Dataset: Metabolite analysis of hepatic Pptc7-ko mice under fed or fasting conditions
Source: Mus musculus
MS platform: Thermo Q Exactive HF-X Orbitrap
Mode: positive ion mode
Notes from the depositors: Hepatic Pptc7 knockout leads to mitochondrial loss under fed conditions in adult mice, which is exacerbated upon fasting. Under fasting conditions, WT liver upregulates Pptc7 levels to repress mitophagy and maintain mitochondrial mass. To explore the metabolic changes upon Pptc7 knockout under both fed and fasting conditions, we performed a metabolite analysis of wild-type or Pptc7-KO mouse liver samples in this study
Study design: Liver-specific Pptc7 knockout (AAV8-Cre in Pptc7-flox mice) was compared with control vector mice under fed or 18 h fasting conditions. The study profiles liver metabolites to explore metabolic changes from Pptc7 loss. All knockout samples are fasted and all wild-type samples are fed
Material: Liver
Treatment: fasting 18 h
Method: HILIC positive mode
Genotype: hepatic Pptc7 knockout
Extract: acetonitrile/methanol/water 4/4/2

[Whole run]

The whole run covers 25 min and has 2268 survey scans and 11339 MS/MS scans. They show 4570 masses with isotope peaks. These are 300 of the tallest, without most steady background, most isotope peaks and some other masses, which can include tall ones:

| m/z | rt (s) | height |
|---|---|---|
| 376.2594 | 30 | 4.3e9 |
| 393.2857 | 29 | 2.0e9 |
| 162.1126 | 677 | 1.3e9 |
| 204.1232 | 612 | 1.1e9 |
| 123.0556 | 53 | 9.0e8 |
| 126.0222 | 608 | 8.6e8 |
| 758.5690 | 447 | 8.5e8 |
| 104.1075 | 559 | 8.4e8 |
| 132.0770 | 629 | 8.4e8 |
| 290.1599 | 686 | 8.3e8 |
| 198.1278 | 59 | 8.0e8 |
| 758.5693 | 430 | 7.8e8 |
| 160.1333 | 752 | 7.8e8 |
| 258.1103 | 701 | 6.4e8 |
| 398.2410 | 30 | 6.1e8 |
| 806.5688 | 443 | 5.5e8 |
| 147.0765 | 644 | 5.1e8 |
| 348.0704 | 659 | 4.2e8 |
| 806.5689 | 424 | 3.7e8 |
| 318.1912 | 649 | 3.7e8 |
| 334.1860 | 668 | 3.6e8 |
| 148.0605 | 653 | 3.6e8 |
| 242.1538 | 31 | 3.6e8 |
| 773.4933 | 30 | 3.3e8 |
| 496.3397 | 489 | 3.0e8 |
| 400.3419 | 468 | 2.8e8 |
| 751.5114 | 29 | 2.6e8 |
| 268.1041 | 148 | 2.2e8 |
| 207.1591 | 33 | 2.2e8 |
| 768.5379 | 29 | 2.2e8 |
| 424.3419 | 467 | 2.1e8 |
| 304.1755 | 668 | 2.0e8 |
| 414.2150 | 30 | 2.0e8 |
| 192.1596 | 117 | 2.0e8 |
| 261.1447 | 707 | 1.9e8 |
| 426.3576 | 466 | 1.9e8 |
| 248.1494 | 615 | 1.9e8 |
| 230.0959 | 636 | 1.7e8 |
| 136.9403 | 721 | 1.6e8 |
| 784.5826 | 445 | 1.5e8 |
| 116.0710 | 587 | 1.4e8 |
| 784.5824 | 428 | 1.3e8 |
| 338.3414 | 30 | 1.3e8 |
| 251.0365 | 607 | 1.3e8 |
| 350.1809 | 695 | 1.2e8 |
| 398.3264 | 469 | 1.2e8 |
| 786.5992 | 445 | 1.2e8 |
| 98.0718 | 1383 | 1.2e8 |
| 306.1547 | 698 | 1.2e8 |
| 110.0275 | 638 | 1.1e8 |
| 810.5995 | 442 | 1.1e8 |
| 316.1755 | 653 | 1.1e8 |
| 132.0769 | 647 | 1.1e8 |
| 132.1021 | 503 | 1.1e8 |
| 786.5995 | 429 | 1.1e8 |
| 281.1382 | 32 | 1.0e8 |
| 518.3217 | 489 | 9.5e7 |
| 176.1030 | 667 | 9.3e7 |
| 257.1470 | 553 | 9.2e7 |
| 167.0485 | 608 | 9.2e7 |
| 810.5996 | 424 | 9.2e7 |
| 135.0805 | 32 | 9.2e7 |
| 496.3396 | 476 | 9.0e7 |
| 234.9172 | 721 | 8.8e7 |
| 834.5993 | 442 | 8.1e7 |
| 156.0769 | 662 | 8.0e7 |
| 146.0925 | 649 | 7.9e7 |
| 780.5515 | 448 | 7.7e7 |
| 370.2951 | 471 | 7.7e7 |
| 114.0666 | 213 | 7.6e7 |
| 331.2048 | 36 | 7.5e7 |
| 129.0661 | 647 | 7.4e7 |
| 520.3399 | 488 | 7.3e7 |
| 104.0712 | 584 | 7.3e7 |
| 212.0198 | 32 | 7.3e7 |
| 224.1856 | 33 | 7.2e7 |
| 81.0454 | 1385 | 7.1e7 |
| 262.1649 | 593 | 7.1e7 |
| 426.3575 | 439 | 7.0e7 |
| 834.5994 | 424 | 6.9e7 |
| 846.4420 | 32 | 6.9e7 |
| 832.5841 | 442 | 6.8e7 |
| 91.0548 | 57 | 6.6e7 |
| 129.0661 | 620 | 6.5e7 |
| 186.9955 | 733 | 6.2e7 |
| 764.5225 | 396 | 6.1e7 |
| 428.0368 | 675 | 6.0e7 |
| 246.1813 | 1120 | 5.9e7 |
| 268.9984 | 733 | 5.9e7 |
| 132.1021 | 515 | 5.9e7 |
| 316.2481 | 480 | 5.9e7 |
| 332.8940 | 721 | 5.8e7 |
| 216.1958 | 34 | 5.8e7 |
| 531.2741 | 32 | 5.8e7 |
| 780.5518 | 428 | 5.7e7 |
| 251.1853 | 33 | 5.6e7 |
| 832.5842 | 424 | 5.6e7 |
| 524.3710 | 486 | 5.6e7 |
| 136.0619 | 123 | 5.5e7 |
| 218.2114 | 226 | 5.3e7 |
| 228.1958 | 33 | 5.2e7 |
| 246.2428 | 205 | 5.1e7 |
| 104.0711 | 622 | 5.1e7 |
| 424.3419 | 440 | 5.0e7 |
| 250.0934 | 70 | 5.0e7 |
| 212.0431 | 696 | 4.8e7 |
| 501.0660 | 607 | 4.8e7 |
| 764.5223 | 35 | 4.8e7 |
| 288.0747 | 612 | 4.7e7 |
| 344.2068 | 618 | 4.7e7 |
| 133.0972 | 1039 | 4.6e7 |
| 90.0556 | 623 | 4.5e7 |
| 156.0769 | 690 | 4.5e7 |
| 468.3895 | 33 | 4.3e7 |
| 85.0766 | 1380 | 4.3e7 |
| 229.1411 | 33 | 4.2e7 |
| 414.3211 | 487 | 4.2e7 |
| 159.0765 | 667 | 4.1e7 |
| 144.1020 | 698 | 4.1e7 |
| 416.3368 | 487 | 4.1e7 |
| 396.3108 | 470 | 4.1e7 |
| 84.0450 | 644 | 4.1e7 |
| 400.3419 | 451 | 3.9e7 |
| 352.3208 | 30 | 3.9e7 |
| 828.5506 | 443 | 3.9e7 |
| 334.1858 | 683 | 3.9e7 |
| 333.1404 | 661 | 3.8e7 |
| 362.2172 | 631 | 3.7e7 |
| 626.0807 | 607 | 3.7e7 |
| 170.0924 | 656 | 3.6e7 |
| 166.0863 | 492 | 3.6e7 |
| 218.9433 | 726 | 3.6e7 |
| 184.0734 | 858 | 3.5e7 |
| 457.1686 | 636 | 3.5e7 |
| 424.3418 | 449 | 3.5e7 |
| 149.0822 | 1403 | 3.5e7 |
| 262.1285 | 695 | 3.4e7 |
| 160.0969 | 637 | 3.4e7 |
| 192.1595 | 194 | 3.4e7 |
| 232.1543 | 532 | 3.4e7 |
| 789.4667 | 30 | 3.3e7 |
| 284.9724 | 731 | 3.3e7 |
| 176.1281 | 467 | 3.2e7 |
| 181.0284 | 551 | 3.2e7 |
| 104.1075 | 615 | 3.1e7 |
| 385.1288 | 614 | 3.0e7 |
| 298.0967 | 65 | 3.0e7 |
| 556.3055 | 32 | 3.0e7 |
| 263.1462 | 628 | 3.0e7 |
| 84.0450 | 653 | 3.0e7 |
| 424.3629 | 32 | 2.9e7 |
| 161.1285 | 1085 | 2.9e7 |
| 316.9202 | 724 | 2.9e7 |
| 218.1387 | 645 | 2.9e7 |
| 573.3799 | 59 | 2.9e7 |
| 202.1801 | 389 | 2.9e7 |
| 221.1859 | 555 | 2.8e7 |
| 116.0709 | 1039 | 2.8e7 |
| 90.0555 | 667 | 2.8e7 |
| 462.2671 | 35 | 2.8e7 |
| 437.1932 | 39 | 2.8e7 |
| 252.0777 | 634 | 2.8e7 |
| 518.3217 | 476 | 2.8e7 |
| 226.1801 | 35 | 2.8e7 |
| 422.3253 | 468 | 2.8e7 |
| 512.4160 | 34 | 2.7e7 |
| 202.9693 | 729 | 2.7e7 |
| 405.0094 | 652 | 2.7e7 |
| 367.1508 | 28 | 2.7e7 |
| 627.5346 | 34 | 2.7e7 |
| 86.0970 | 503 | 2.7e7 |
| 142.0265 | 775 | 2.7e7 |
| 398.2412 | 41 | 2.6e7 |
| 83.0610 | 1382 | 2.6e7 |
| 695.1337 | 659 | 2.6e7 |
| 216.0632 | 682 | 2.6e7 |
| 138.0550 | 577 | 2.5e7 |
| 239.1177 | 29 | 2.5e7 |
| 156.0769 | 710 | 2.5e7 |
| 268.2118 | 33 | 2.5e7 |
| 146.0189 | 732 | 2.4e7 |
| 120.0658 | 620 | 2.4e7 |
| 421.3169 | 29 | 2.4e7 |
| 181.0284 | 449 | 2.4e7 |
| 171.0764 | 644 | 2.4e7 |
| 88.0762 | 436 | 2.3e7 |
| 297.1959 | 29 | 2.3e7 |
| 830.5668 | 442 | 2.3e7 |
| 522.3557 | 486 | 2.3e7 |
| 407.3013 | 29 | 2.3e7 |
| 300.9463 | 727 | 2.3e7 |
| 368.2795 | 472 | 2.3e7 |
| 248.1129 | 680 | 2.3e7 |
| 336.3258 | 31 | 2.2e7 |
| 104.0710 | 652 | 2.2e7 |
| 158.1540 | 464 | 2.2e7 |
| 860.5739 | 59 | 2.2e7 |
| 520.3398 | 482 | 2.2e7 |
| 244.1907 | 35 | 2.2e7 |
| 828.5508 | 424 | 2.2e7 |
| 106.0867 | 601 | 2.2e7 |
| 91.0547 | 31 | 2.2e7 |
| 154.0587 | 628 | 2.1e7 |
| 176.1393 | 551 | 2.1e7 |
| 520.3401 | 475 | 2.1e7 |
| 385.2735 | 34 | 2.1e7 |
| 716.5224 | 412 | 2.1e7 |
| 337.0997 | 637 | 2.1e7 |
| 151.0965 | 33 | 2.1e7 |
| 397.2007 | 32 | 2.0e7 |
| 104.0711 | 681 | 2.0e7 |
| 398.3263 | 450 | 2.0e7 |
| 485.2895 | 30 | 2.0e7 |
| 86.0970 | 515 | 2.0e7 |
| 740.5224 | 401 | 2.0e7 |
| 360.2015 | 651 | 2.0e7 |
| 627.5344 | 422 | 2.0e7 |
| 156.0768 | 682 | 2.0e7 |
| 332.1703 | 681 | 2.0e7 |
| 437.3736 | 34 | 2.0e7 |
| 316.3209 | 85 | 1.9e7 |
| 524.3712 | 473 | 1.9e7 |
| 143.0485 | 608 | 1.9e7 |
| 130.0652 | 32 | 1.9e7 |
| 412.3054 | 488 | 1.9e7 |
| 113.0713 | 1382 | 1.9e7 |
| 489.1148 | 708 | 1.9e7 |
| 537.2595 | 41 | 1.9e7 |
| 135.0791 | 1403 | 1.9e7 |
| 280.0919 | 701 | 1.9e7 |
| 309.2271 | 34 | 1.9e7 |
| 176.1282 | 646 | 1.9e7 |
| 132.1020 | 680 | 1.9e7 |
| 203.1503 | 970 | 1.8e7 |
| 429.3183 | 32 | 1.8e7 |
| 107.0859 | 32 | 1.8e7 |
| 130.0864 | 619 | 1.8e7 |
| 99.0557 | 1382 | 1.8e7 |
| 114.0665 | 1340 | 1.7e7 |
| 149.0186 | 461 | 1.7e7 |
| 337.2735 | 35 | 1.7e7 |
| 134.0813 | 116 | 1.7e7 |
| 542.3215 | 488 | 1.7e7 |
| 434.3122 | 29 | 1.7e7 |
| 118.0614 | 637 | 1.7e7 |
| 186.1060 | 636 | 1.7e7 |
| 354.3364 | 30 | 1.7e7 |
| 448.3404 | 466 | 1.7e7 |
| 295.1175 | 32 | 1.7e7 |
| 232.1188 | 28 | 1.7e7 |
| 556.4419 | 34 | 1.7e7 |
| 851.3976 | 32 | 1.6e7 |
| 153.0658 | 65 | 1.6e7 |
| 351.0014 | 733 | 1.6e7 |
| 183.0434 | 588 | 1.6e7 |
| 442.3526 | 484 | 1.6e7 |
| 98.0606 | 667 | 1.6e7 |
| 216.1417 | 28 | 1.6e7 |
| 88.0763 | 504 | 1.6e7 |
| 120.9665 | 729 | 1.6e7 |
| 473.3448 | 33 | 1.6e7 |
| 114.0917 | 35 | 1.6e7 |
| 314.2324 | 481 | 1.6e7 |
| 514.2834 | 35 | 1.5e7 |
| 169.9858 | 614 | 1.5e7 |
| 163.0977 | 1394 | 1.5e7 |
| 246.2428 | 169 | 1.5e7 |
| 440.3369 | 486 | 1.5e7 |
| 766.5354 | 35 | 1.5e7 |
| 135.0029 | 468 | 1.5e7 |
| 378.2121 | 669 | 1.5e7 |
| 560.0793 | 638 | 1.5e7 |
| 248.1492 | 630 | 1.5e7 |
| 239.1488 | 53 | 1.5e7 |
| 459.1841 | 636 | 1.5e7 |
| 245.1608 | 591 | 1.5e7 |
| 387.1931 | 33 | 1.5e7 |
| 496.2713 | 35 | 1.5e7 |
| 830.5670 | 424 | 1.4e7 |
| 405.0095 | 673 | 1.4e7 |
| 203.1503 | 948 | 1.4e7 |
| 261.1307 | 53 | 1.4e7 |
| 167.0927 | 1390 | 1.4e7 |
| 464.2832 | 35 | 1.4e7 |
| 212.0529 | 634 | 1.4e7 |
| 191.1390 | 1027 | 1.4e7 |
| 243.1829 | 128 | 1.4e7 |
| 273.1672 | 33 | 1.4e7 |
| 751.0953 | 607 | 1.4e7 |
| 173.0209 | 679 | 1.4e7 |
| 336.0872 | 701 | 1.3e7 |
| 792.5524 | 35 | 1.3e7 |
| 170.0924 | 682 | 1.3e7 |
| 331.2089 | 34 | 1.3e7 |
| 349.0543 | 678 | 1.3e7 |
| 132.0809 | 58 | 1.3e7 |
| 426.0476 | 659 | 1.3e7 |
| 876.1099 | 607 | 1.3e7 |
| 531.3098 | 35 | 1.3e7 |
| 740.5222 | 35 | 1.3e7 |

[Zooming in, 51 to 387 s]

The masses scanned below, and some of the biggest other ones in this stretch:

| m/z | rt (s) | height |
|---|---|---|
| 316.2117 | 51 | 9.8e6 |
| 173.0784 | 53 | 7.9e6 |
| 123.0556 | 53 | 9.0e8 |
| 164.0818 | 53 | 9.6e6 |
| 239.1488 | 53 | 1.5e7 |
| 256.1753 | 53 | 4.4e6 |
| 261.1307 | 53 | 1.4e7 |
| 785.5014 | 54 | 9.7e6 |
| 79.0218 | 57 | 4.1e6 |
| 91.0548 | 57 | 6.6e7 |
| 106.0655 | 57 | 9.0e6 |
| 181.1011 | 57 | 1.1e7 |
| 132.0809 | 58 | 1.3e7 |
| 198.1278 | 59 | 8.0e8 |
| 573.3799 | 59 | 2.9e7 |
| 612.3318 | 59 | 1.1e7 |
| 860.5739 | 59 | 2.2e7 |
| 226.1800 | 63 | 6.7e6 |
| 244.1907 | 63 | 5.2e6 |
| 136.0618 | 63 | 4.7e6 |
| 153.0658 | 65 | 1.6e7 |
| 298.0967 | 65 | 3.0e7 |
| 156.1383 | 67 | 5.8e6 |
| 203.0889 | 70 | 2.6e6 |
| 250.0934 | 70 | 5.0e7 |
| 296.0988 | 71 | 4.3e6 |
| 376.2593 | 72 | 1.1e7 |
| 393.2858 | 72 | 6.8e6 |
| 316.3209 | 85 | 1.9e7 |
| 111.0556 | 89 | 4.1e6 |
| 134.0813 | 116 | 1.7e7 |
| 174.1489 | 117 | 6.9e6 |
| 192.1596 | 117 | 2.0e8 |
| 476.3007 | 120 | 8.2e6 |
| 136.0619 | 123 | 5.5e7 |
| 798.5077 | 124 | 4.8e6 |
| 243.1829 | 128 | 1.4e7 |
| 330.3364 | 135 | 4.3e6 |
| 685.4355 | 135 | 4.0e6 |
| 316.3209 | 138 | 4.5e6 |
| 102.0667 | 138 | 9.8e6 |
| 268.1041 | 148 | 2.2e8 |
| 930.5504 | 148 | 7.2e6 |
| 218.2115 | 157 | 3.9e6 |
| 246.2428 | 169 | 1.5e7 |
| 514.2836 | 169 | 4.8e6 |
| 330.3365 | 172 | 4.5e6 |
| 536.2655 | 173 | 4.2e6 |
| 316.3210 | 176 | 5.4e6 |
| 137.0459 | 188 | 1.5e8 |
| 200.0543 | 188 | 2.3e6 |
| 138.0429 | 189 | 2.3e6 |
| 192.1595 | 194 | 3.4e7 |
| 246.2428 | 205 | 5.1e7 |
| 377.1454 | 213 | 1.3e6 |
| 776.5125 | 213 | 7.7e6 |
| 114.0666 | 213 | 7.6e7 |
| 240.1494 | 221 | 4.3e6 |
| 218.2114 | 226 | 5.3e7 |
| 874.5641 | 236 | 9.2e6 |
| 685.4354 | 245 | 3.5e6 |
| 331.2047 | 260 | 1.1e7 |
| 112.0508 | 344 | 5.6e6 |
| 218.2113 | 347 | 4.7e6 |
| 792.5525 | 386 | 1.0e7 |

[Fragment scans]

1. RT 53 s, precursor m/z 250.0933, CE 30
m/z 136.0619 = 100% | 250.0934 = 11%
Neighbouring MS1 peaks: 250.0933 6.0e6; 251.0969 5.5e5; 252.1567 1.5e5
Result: The ion is C10H12N5O3+. A better scan would help confirm this.
Annotated peaks: 250.0934: C10H12N5O3+ (precursor); 136.0619: C5H6N5+

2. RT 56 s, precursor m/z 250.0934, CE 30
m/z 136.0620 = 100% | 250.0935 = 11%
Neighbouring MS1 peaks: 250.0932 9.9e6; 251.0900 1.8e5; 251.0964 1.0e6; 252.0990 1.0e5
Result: The ion is C10H12N5O3+. A better scan would help confirm this.
Annotated peaks: 250.0935: C10H12N5O3+ (precursor); 136.0620: C5H6N5+

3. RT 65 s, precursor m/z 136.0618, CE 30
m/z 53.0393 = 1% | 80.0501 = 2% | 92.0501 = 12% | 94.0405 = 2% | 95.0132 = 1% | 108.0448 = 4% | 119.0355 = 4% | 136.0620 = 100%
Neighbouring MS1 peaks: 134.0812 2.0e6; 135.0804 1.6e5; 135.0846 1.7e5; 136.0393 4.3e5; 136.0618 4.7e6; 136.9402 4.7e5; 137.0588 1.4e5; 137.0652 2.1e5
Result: The ion is C5H6N5+.

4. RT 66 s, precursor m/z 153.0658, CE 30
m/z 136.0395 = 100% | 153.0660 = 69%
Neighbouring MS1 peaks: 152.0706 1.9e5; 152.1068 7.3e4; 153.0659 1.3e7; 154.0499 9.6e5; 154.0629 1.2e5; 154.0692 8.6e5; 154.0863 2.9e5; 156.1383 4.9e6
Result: C7H9N2O2+; most likely C7H8N2O2 as [M+H]+. No structure assigned. A better scan would help confirm this.
Annotated peaks: 153.0660: C7H9N2O2+ (precursor); 136.0395: C7H6NO2+ loss of NH3
Candidates for C7H8N2O2 [M+H]+, with the chance of each: N1-Methyl-4-pyridone-3-carboxamide, Cn1ccc(=O)c(C(N)=O)c1 0.35; not listed 0.65

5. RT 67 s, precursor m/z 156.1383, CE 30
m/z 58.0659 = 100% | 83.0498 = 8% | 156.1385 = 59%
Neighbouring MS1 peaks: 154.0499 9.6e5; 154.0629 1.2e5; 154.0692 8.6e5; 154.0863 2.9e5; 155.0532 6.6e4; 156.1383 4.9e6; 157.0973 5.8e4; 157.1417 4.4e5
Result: [M+H]+ of C9H17NO, probably Triacetonamine, CC1(C)CC(=O)CC(C)(C)N1. Class: Piperidines.
Annotated peaks: 156.1385: C9H18NO+ (precursor); 83.0498: C5H7O+ loss of C4H11N; 58.0659: C3H8N+ loss of C6H10O
Candidates for C9H17NO [M+H]+, with the chance of each: Triacetonamine, CC1(C)CC(=O)CC(C)(C)N1 0.86; not listed 0.14

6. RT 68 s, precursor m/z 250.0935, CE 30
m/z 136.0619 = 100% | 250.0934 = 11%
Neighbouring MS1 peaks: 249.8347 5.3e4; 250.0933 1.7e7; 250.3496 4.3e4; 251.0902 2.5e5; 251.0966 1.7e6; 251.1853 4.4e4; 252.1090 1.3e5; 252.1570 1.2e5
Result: The ion is C10H12N5O3+. A better scan would help confirm this.
Annotated peaks: 250.0934: C10H12N5O3+ (precursor); 136.0619: C5H6N5+

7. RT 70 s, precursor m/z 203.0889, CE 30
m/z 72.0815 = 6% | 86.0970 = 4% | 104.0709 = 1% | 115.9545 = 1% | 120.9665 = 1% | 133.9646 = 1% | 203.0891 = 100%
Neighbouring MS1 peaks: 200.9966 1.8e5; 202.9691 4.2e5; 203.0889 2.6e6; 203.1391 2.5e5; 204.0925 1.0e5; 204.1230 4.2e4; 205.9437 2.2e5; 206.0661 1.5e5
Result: No confident match or formula.

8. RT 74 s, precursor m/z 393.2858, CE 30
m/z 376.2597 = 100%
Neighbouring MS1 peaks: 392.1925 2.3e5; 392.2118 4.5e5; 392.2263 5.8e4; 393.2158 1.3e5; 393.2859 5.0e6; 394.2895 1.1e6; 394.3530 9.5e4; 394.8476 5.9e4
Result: [M+NH4]+ of C21H33N3O3; best candidate, uncertain: CC(C)(C)C(=O)Nc1cc(NC(=O)C(C)(C)C)cc(NC(=O)C(C)(C)C)c1. Class: Benzene and substituted derivatives. A better scan would help confirm this.
Annotated peaks: 376.2597: C21H34N3O3+ loss of NH3
Candidates for C21H33N3O3 [M+NH4]+, with the chance of each: CC(C)(C)C(=O)Nc1cc(NC(=O)C(C)(C)C)cc(NC(=O)C(C)(C)C)c1 0.55; not listed 0.45

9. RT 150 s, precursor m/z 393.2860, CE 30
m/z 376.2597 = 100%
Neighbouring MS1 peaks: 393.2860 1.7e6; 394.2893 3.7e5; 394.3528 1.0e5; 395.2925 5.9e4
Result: Tentative composition C21H37N4O3+.
Annotated peaks: 376.2597: C21H34N3O3+ loss of NH3
Candidates for C21H33N3O3 [M+NH4]+, with the chance of each: CC(C)(C)C(=O)Nc1cc(NC(=O)C(C)(C)C)cc(NC(=O)C(C)(C)C)c1 0.45; not listed 0.55

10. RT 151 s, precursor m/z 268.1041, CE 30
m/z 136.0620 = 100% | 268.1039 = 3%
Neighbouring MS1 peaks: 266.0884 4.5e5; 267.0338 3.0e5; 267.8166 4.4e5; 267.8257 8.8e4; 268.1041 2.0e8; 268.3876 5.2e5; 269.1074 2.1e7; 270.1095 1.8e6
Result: The ion is C10H14N5O4+. A better scan would help confirm this.
Annotated peaks: 268.1039: C10H14N5O4+ (precursor); 136.0620: C5H6N5+
Candidates for C10H13N5O4 [M+H]+, with the chance of each: 2-(hydroxymethyl)-5-(2-imino-1H-purin-9-yl)oxolane-3,4-diol, N=c1nc2c(c[nH]1)ncn2C1OC(CO)C(O)C1O 0.10; Adenosine, Nc1ncnc2c1ncn2C1OC(CO)C(O)C1O 0.07; 2-(6-aminopurin-9-yl)-5-methoxyoxolane-3,4-diol, COC1OC(n2cnc3c(N)ncnc32)C(O)C1O 0.06; not listed 0.77

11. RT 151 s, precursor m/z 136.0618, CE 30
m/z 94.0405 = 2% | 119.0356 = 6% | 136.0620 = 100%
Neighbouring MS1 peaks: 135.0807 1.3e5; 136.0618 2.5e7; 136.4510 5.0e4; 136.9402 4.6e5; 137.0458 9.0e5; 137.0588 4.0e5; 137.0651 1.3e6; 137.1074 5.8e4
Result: The ion is C5H6N5+.
Annotated peaks: 136.0620: C5H6N5+ (precursor); 119.0356: C5H3N4+ loss of NH3; 94.0405: C4H4N3+ loss of CH2N2

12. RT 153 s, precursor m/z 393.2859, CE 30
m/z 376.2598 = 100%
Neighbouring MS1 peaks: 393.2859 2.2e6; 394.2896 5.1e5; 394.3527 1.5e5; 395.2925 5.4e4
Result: Tentative composition C21H37N4O3+.
Annotated peaks: 376.2598: C21H34N3O3+ loss of NH3
Candidates for C21H33N3O3 [M+NH4]+, with the chance of each: CC(C)(C)C(=O)Nc1cc(NC(=O)C(C)(C)C)cc(NC(=O)C(C)(C)C)c1 0.45; not listed 0.55

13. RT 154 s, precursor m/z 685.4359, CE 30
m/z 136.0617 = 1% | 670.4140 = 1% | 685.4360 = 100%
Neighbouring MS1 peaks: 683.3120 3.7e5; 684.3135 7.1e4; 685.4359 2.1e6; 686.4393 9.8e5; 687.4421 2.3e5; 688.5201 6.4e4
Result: The ion is C42H63NaO4P+. Another ion of the same compound would help confirm this.

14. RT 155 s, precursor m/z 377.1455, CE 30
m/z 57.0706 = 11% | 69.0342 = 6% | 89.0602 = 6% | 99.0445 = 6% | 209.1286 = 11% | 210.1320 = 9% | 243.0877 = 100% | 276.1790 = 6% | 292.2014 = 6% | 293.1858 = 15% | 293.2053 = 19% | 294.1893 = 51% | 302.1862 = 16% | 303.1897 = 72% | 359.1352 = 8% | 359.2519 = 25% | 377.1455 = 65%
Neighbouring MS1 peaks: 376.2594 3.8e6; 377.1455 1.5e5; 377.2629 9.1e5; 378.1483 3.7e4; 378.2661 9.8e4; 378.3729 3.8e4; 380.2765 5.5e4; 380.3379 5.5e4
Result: Tentative composition C17H21N4O6+. The call may need more than this one scan. The spectrum may be mixed.

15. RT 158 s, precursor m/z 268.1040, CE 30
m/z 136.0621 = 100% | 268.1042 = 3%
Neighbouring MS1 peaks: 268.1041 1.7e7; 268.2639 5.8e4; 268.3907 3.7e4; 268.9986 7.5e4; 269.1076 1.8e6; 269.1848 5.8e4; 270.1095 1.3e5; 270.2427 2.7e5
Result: The ion is C10H14N5O4+. A better scan would help confirm this.
Annotated peaks: 268.1042: C10H14N5O4+ (precursor); 136.0621: C5H6N5+
Candidates for C10H13N5O4 [M+H]+, with the chance of each: 2-(hydroxymethyl)-5-(2-imino-1H-purin-9-yl)oxolane-3,4-diol, N=c1nc2c(c[nH]1)ncn2C1OC(CO)C(O)C1O 0.10; Adenosine, Nc1ncnc2c1ncn2C1OC(CO)C(O)C1O 0.07; 2-(6-aminopurin-9-yl)-5-methoxyoxolane-3,4-diol, COC1OC(n2cnc3c(N)ncnc32)C(O)C1O 0.06; not listed 0.77

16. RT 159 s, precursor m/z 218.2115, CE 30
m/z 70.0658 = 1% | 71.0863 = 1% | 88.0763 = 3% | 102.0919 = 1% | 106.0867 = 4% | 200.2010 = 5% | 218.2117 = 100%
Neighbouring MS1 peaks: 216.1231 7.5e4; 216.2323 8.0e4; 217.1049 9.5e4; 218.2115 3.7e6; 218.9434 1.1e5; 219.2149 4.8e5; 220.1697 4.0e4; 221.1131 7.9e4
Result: [M+H]+ of C12H27NO2; best candidate, uncertain: 2-[2-hydroxyethyl(octyl)amino]ethanol, CCCCCCCCN(CCO)CCO. Class: Organonitrogen compounds.
Annotated peaks: 218.2117: C12H28NO2+ (precursor); 200.2010: C12H26NO+ loss of H2O; 106.0867: C4H12NO2+; 102.0919: C5H12NO+; 88.0763: C4H10NO+; 71.0863: C5H11+; 70.0658: C4H8N+
Candidates, with the chance of each: 2-[2-hydroxyethyl(octyl)amino]ethanol, CCCCCCCCN(CCO)CCO as [M+H]+ 0.58; Dodecanoic acid, CCCCCCCCCCCC(=O)O as [M+NH4]+ 0.07; not listed 0.35

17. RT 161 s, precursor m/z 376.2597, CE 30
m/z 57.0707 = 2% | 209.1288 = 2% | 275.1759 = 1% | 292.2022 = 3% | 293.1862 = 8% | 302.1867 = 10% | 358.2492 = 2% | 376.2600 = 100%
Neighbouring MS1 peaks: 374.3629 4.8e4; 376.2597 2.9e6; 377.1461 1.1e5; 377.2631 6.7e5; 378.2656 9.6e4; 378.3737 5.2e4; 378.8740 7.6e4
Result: This mass peaks at the same time as that of scan 8, and together they fit one molecule, C21H33N3O3, as [M+NH4]+ there and [M+H]+ here. [M+H]+ of C21H33N3O3, probably CC(C)(C)C(=O)Nc1cc(NC(=O)C(C)(C)C)cc(NC(=O)C(C)(C)C)c1. Class: Benzene and substituted derivatives.
Annotated peaks: 376.2600: C21H34N3O3+ (precursor); 358.2492: C21H32N3O2+ loss of H2O; 302.1867: C17H24N3O2+ loss of C4H10O; 293.1862: C16H25N2O3+ loss of C5H9N; 292.2022: C16H26N3O2+ from *Nc1cc(NC(=O)C(C)(C)C)cc(NC(=O)C(C)(C)C)c1; 275.1759: C16H23N2O2+ from *c1cc(NC(=O)C(C)(C)C)cc(NC(=O)C(C)(C)C)c1; 209.1288: C11H17N2O2+; 57.0707: C4H9+ from *C(C)(C)C
Candidates for C21H33N3O3 [M+H]+, with the chance of each: CC(C)(C)C(=O)Nc1cc(NC(=O)C(C)(C)C)cc(NC(=O)C(C)(C)C)c1 0.76; not listed 0.24

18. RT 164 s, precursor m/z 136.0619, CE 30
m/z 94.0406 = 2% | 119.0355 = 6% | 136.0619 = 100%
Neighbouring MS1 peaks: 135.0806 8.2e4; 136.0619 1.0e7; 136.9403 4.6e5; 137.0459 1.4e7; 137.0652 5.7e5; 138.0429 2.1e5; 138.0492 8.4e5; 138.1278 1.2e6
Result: The ion is C5H6N5+.
Annotated peaks: 136.0619: C5H6N5+ (precursor); 119.0355: C5H3N4+ loss of NH3; 94.0406: C4H4N3+ loss of CH2N2

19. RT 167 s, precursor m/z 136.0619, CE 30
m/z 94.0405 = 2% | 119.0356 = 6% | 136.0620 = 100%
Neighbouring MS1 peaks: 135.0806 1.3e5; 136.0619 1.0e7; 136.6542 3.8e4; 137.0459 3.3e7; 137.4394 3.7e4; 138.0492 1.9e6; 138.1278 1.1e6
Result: The ion is C5H6N5+.
Annotated peaks: 136.0620: C5H6N5+ (precursor); 119.0356: C5H3N4+ loss of NH3; 94.0405: C4H4N3+ loss of CH2N2

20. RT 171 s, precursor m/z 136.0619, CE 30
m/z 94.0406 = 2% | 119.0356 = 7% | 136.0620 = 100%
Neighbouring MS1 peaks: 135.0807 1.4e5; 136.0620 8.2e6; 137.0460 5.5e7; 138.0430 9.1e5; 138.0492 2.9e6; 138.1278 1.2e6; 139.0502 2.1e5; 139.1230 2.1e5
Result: The ion is C5H6N5+.
Annotated peaks: 136.0620: C5H6N5+ (precursor); 119.0356: C5H3N4+ loss of NH3; 94.0406: C4H4N3+ loss of CH2N2

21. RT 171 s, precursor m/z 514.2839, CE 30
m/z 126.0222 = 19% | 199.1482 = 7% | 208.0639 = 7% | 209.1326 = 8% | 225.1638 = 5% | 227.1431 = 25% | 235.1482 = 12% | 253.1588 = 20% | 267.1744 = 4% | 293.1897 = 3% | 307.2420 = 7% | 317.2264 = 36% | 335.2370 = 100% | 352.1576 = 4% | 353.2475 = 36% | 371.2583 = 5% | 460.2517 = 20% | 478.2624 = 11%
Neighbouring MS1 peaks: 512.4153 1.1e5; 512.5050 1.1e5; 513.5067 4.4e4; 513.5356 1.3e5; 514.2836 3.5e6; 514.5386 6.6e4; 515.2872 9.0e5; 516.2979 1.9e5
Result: [M+H]+ of C26H43NO7S; best candidate, uncertain: 7-oxo-taurodeoxycholate, CC(CCC(=O)NCCS(=O)(=O)O)C1CCC2C3C(=O)CC4CC(O)CCC4(C)C3CC(O)C12C. Class: Steroids and steroid derivatives.
Annotated peaks: 478.2624: C26H40NO5S+ loss of 2 H2O; 460.2517: C26H38NO4S+ loss of 3 H2O; 371.2583: C24H35O3+; 353.2475: C24H33O2+; 335.2370: C24H31O+; 317.2264: C24H29+; 307.2420: C23H31+; 253.1588: C18H21O+; 235.1482: C18H19+; 227.1431: C16H19O+; 225.1638: C17H21+; 209.1326: C16H17+; 208.0639: C7H14NO4S+; 199.1482: C15H19+; 126.0222: C2H8NO3S+
Candidates for C26H43NO7S [M+H]+, with the chance of each: 7-oxo-taurodeoxycholate, CC(CCC(=O)NCCS(=O)(=O)O)C1CCC2C3C(=O)CC4CC(O)CCC4(C)C3CC(O)C12C 0.53; not listed 0.47

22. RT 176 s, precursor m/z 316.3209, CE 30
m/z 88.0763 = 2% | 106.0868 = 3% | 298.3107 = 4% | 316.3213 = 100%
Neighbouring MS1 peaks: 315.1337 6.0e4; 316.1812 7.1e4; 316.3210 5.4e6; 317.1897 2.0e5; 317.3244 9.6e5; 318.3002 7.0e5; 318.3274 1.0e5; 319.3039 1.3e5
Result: The ion is C19H42NO2+.
Annotated peaks: 316.3213: C19H42NO2+ (precursor); 298.3107: C19H40NO+ loss of H2O; 106.0868: C4H12NO2+; 88.0763: C4H10NO+

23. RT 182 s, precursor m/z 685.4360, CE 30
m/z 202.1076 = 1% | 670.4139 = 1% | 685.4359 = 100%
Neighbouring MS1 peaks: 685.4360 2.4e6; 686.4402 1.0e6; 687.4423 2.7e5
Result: [M+Na]+ of C42H63O4P, probably Tris(2,4-di-tert-butylphenyl)phosphate, CC(C)(C)c1ccc(OP(=O)(Oc2ccc(C(C)(C)C)cc2C(C)(C)C)Oc2ccc(C(C)(C)C)cc2C(C)(C)C)c(C(C)(C)C)c1. Another ion of the same compound would help confirm this.
Annotated peaks: 685.4359: C42H63NaO4P+ (precursor); 670.4139: C41H60NaO4P+•

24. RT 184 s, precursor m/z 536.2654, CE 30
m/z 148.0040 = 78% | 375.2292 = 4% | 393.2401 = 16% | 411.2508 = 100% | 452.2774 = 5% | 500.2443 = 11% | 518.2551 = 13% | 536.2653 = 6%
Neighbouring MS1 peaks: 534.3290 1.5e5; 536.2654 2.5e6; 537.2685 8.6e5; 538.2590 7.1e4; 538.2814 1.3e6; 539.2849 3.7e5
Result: This mass peaks at the same time as that of scan 21, and together they fit one molecule, C26H43NO7S, as [M+H]+ there and [M+Na]+ here. Going by this scan only: C26H43NO7S, [M+Na]+, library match (level 2). SMILES CC(CCC(=O)NCCS(=O)(=O)O)C1CCC2C3C(O)CC4CC(=O)CCC4(C)C3CC(O)C12C No standard was run, so an isomer is possible.
Annotated peaks: 536.2653: C26H43NNaO7S+ (precursor); 411.2508: C24H36NaO4+

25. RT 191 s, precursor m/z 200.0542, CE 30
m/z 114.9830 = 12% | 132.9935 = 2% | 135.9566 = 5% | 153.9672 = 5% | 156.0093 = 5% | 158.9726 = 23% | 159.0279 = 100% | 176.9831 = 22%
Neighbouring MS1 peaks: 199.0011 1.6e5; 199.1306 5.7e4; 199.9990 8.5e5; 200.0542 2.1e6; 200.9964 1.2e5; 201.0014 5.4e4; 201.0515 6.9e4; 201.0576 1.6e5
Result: No annotation.

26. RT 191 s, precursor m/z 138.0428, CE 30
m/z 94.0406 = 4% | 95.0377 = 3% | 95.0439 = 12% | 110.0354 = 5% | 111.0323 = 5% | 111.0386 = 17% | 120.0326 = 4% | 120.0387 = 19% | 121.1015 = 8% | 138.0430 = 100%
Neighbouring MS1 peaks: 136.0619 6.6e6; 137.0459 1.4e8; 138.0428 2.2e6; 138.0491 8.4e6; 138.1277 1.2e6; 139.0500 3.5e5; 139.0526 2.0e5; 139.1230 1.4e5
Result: Low-mass fragments fit 110.0354 C4H4N3O+, 94.0406 C4H4N3+. The spectrum may be mixed.

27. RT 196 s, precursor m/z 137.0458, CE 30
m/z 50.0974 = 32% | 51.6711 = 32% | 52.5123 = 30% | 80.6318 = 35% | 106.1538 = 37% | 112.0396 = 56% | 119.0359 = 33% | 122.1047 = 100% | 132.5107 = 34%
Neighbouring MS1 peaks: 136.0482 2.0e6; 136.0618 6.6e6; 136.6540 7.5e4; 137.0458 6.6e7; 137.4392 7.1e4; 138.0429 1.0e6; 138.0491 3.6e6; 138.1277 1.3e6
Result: The ion is C5H5N4O+. A better scan would help confirm this. Some main peaks are unassigned, so the spectrum may be mixed.

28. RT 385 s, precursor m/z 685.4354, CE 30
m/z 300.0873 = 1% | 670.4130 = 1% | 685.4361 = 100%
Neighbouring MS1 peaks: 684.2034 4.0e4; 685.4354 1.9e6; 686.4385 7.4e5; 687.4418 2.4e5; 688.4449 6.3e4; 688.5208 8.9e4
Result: [M+Na]+ of C42H63O4P, probably Tris(2,4-di-tert-butylphenyl)phosphate, CC(C)(C)c1ccc(OP(=O)(Oc2ccc(C(C)(C)C)cc2C(C)(C)C)Oc2ccc(C(C)(C)C)cc2C(C)(C)C)c(C(C)(C)C)c1. Another ion of the same compound would help confirm this.
Annotated peaks: 685.4361: C42H63NaO4P+ (precursor); 670.4130: C41H60NaO4P+•

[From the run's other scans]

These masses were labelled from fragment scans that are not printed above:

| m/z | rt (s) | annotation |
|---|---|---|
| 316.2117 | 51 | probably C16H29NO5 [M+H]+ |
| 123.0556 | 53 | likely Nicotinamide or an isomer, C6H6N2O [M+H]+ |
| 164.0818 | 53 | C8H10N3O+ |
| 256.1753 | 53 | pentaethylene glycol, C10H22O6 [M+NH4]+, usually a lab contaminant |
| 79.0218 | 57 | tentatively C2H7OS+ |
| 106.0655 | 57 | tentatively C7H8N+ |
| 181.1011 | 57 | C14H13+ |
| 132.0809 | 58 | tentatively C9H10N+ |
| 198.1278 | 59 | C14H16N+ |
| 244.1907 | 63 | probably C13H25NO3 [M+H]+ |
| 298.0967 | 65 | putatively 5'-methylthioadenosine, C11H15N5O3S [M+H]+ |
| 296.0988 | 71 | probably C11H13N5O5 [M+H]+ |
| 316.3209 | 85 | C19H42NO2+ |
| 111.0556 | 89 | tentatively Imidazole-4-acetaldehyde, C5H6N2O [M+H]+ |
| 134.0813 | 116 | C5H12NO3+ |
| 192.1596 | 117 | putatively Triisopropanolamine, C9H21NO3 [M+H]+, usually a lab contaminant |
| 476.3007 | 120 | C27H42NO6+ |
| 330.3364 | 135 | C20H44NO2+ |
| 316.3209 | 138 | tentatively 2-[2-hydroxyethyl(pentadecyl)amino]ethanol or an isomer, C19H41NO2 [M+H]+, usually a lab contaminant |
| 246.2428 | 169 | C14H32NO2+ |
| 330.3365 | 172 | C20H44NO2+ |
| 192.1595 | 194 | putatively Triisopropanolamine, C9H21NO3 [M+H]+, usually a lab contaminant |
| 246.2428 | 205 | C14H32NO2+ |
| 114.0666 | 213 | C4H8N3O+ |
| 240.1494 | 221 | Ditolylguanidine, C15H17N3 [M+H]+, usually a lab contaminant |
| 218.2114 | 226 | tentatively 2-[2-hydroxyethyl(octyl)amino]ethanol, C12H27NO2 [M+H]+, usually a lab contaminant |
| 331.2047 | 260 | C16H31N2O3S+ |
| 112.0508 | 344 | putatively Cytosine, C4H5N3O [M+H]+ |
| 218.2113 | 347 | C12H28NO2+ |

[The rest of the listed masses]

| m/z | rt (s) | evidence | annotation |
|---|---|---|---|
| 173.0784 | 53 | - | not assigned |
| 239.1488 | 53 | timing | probably [M+H]+ of the molecule that gives 256.1753 (pentaethylene glycol), usually a lab contaminant |
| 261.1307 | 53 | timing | probably [M+Na]+ of the molecule that gives 256.1753 (pentaethylene glycol), usually a lab contaminant |
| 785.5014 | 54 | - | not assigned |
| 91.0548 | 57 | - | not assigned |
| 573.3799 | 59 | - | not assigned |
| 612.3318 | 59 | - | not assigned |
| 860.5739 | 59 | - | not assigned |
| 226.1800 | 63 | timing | probably [M+H-H2O]+ of the molecule that gives 244.1907 (C13H25NO3) |
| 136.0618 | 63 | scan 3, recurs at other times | probably C5H6N5+ (perhaps background, or a peak's tail) |
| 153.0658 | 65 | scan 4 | probably C7H8N2O2 [M+H]+ |
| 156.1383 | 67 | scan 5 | likely Triacetonamine, C9H17NO [M+H]+, usually a lab contaminant |
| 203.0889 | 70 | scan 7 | not assigned |
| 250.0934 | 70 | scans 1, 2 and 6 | probably C10H12N5O3+ |
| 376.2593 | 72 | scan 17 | likely CC(C)(C)C(=O)Nc1cc(NC(=O)C(C)(C)C)cc(NC(=O)C(C)(C)C)c1, C21H33N3O3 [M+H]+, usually a lab contaminant |
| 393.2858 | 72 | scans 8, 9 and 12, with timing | probably [M+NH4]+ of the molecule that gives 376.2593 (C21H33N3O3), usually a lab contaminant |
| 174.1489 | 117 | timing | probably [M+H-H2O]+ of the molecule that gives 192.1596 (putatively Triisopropanolamine), usually a lab contaminant |
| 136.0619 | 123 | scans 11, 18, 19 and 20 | C5H6N5+ |
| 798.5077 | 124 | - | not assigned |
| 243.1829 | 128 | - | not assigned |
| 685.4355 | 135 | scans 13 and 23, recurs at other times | likely Tris(2,4-di-tert-butylphenyl)phosphate, C42H63O4P [M+Na]+, usually a lab contaminant (perhaps background, or a peak's tail) |
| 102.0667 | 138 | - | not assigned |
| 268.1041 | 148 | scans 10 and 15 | probably C10H14N5O4+ |
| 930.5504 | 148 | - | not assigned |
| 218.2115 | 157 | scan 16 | tentatively 2-[2-hydroxyethyl(octyl)amino]ethanol, C12H27NO2 [M+H]+, usually a lab contaminant |
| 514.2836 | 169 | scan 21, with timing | tentatively 7-oxo-taurodeoxycholate, C26H43NO7S [M+H]+, though it may just be [M+H]+ of the molecule that gives 536.2655 (C26H43NO7S) |
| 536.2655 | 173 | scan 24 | putatively CC(CCC(=O)NCCS(=O)(=O)O)C1CCC2C3C(O)CC4CC(=O)CCC4(C)C3CC(O)C12C, C26H43NO7S [M+Na]+ |
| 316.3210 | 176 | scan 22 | C19H42NO2+ |
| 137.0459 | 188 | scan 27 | probably C5H5N4O+ (the spectrum may be mixed) |
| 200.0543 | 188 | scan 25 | not assigned |
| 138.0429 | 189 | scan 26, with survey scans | probably an isotope peak of 137.0459 |
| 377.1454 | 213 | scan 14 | tentatively C17H21N4O6+ (the spectrum may be mixed) |
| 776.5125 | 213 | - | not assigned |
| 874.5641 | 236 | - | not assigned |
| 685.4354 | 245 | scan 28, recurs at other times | likely Tris(2,4-di-tert-butylphenyl)phosphate, C42H63O4P [M+Na]+, usually a lab contaminant (perhaps background, or a peak's tail) |
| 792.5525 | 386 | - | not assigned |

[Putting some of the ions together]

- At 53 s, 3 masses probably come from one molecule, pentaethylene glycol (C10H22O6), usually a lab contaminant: 256.1753 [M+NH4]+, 239.1488 [M+H]+ and 261.1307 [M+Na]+.
- At 63 s, 2 masses probably come from one molecule, C13H25NO3: 244.1907 [M+H]+ and 226.1800 [M+H-H2O]+.
- At 72 s, 2 masses probably come from one molecule, likely CC(C)(C)C(=O)Nc1cc(NC(=O)C(C)(C)C)cc(NC(=O)C(C)(C)C)c1 (C21H33N3O3), usually a lab contaminant: 376.2593 [M+H]+ and 393.2858 [M+NH4]+.
- At 117 s, 2 masses probably come from one molecule, putatively Triisopropanolamine (C9H21NO3), usually a lab contaminant: 192.1596 [M+H]+ and 174.1489 [M+H-H2O]+.